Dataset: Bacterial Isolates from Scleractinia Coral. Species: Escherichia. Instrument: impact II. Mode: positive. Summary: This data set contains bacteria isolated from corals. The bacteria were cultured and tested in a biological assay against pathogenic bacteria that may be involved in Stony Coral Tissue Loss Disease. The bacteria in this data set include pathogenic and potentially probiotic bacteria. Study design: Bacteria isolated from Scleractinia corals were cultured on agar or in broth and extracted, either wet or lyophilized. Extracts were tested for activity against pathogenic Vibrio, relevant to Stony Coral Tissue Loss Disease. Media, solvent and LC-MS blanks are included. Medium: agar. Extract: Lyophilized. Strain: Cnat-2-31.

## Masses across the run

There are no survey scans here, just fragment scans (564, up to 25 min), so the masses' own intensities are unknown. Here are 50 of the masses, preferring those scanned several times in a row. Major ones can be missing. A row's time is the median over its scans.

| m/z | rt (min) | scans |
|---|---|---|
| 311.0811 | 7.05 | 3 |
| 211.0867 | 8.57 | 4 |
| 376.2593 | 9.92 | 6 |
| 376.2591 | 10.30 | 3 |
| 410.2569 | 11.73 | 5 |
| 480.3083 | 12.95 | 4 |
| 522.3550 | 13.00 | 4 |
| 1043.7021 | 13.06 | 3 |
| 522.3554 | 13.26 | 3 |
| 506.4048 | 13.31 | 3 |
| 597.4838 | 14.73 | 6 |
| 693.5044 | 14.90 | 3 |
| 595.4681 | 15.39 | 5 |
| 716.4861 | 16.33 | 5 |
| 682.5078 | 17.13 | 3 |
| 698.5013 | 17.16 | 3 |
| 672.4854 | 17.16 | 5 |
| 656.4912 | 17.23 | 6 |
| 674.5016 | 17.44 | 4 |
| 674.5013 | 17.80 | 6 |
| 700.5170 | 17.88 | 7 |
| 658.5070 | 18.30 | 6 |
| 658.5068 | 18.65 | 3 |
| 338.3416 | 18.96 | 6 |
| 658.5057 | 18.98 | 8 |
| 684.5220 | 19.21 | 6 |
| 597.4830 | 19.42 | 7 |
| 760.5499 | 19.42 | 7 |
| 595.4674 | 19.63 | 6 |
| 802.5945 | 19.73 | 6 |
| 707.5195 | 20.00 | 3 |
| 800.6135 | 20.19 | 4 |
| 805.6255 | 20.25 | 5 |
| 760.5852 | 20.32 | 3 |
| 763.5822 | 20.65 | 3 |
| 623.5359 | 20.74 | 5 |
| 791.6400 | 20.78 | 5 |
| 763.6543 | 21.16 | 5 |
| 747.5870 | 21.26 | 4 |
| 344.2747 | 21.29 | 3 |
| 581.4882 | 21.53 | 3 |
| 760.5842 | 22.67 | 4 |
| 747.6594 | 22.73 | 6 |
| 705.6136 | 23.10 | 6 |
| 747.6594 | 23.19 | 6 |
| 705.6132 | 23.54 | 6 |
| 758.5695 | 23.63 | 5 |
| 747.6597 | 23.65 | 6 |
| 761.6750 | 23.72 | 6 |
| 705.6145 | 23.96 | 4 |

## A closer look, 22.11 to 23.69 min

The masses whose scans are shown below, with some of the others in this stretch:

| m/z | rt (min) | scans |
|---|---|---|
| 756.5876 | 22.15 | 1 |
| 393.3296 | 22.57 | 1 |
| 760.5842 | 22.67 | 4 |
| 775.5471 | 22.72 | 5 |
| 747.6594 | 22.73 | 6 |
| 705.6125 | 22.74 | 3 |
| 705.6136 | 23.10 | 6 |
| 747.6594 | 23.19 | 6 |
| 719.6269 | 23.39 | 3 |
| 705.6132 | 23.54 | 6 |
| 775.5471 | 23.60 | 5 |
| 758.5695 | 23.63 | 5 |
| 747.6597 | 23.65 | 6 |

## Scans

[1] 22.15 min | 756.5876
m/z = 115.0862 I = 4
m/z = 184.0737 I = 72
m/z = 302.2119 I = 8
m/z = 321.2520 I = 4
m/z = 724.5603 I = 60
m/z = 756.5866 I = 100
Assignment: Ion formula probably C43H83NO7P+. (p = 0.81).
Assigned peaks:
m/z 184.0737 C5H15NO4P+
m/z 302.2119 C19H28NO2+
m/z 724.5603 C42H79NO6P+ loss of CH4O
m/z 756.5866 C43H83NO7P+ (precursor)

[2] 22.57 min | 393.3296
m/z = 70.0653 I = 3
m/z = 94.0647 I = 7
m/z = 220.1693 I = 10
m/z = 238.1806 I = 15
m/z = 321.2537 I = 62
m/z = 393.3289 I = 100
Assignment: Low-mass fragments fit 94.0647 C6H8N+, 70.0653 C4H8N+. No confident formula. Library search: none.

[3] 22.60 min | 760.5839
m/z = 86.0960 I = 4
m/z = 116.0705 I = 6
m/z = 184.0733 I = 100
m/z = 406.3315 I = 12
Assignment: Ion C42H83NO8P+, likely [M+H]+ of C42H82NO8P; structure open. (p = 0.95). Class: Glycerophospholipids.
Assigned peaks:
m/z 116.0705 C5H10NO2+
m/z 184.0733 C5H15NO4P+
m/z 406.3315 C25H44NO3+

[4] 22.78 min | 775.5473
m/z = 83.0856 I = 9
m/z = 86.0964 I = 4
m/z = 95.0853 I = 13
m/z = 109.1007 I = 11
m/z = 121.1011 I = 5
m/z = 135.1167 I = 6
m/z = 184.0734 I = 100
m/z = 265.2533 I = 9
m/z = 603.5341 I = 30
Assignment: Low-mass fragments fit 135.1167 C10H15+, 109.1007 C8H13+, 95.0853 C7H11+, 83.0856 C6H11+. No confident formula. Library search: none.

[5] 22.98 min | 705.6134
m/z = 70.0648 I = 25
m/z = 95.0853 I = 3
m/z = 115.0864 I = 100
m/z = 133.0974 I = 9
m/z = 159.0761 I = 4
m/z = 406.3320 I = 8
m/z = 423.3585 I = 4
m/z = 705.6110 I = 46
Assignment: Ion C43H81N2O5+, likely [M+H]+ of C43H80N2O5; structure open. (p = 0.99).
Structure candidates for C43H80N2O5 [M+H]+, most likely first:
0.17 CCCCCCCCC=CCCCCCCCC(=O)OC(C=CCCCCCCCC)CCCCCCCCC(=O)NC(CCCN)C(=O)O
0.08 CCCCCCCCC=CCCCCCCCC(=O)OC(CCCCCCCC=CCCCCCCCC)CC(=O)NC(CCCN)C(=O)O (in silico)
0.04 CCCCCCC=CCC=CCCCCCCCCCC(=O)OC(CCCCCCCC)CCCCCCCC(=O)NC(CCCN)C(=O)O
0.71 not listed
Assigned peaks:
m/z 70.0648 C4H8N+
m/z 115.0864 C5H11N2O+
m/z 133.0974 C5H13N2O2+
m/z 159.0761 C6H11N2O3+
m/z 406.3320 C25H44NO3+
m/z 705.6110 C43H81N2O5+ (precursor)

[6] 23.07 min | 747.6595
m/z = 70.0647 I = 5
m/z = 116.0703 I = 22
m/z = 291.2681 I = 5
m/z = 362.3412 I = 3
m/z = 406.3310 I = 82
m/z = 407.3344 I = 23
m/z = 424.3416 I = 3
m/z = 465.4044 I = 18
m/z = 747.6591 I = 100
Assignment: Low-mass fragments fit 116.0703 C5H10NO2+, 70.0647 C4H8N+. No confident formula. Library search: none.

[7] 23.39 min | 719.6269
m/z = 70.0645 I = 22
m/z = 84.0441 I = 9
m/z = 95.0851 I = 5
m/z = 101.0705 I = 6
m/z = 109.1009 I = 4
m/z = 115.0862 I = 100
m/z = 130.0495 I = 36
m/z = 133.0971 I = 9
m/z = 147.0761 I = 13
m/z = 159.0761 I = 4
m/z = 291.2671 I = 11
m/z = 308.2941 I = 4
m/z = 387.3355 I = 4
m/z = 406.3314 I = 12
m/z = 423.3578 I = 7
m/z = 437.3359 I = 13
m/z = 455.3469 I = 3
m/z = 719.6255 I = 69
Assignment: Ion C44H83N2O5+, likely [M+H]+ of C44H82N2O5; structure open. (p = 0.95). Class: Carboxylic acids and derivatives.
Assigned peaks:
m/z 70.0645 C4H8N+
m/z 84.0441 C4H6NO+
m/z 95.0851 C7H11+
m/z 101.0705 C4H9N2O+
m/z 115.0862 C5H11N2O+
m/z 130.0495 C5H8NO3+
m/z 133.0971 C5H13N2O2+
m/z 147.0761 C5H11N2O3+
m/z 159.0761 C6H11N2O3+
m/z 291.2671 C20H35O+
m/z 387.3355 C25H43N2O+
m/z 406.3314 C25H44NO3+
m/z 423.3578 C25H47N2O3+
m/z 437.3359 C25H45N2O4+
m/z 719.6255 C44H83N2O5+ (precursor)

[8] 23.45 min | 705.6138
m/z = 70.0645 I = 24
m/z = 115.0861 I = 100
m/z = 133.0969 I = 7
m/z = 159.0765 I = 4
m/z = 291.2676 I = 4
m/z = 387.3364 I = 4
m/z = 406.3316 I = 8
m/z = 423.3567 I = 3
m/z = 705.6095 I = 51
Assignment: Ion C43H81N2O5+, likely [M+H]+ of C43H80N2O5; structure open. (p = 0.99).
Structure candidates for C43H80N2O5 [M+H]+, most likely first:
0.17 CCCCCCCCC=CCCCCCCCC(=O)OC(C=CCCCCCCCC)CCCCCCCCC(=O)NC(CCCN)C(=O)O
0.08 CCCCCCCCC=CCCCCCCCC(=O)OC(CCCCCCCC=CCCCCCCCC)CC(=O)NC(CCCN)C(=O)O (in silico)
0.04 CCCCCCC=CCC=CCCCCCCCCCC(=O)OC(CCCCCCCC)CCCCCCCC(=O)NC(CCCN)C(=O)O
0.71 not listed
Assigned peaks:
m/z 70.0645 C4H8N+
m/z 115.0861 C5H11N2O+
m/z 133.0969 C5H13N2O2+
m/z 406.3316 C25H44NO3+
m/z 705.6095 C43H81N2O5+ (precursor)

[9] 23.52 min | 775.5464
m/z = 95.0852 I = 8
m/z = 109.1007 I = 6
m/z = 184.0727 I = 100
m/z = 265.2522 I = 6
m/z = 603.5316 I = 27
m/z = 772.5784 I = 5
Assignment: Low-mass fragments fit 109.1007 C8H13+, 95.0852 C7H11+. No confident formula. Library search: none.

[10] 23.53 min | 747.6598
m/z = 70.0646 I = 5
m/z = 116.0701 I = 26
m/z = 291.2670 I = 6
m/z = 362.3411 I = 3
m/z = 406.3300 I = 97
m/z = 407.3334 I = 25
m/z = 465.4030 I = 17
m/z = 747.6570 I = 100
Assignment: Low-mass fragments fit 116.0701 C5H10NO2+, 70.0646 C4H8N+. Tentative formulas, best first: C46H87N2O5+ 0.39. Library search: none.

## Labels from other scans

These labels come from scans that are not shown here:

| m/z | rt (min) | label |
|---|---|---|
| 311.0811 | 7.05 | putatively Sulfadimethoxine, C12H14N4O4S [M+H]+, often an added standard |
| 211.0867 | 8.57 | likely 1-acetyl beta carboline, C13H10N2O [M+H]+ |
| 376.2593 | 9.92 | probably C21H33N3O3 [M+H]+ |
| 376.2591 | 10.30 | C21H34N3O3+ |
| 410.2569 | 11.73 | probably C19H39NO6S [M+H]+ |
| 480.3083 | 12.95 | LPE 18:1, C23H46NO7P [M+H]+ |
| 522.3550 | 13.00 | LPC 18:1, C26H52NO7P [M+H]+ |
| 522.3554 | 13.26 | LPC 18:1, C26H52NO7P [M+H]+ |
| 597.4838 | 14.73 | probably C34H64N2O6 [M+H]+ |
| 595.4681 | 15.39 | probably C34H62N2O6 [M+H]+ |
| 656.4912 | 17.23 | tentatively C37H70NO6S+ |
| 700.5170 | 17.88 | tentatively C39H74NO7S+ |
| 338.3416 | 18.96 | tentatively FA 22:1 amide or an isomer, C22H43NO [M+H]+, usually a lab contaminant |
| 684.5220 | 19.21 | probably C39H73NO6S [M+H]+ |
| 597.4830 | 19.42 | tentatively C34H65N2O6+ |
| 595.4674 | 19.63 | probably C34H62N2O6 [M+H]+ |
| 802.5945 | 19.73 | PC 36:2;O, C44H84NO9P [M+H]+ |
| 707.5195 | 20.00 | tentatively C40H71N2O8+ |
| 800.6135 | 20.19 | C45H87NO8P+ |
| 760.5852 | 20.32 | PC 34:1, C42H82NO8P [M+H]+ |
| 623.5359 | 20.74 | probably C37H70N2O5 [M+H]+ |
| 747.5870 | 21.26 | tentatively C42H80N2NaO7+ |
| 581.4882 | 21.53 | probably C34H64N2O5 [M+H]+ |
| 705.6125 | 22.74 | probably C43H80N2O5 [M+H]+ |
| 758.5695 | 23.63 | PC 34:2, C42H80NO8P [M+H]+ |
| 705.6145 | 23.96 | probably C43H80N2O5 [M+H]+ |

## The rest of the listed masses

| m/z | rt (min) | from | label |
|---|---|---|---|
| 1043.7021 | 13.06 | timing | probably [2M+H]+ of the molecule that gives 522.3550 (LPC 18:1) |
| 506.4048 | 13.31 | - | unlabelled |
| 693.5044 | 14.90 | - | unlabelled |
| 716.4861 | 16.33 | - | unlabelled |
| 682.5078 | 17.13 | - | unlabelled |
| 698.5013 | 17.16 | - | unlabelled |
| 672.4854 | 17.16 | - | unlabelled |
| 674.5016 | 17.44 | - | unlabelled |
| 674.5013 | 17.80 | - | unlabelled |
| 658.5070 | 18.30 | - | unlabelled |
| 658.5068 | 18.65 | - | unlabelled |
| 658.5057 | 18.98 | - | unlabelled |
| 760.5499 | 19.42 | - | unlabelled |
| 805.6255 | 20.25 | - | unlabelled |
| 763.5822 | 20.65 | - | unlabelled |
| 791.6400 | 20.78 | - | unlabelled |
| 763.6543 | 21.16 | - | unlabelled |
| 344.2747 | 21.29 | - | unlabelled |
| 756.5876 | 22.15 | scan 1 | tentatively C43H83NO7P+ |
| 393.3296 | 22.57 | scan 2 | unlabelled |
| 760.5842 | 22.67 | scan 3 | probably C42H82NO8P [M+H]+ |
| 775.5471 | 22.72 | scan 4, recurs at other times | unlabelled (perhaps background, or a peak's tail) |
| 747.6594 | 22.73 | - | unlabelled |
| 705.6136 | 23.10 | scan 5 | probably C43H80N2O5 [M+H]+ |
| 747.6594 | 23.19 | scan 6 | unlabelled |
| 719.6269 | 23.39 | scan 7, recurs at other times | probably C44H82N2O5 [M+H]+ (perhaps background, or a peak's tail) |
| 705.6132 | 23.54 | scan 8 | probably C43H80N2O5 [M+H]+ |
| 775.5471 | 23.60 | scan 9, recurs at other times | unlabelled (perhaps background, or a peak's tail) |
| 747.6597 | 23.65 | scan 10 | unlabelled |
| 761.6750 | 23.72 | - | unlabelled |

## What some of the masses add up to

- At 13.00 min, 2 masses probably come from one molecule, LPC 18:1 (C26H52NO7P): 522.3550 [M+H]+ and 1043.7021 [2M+H]+.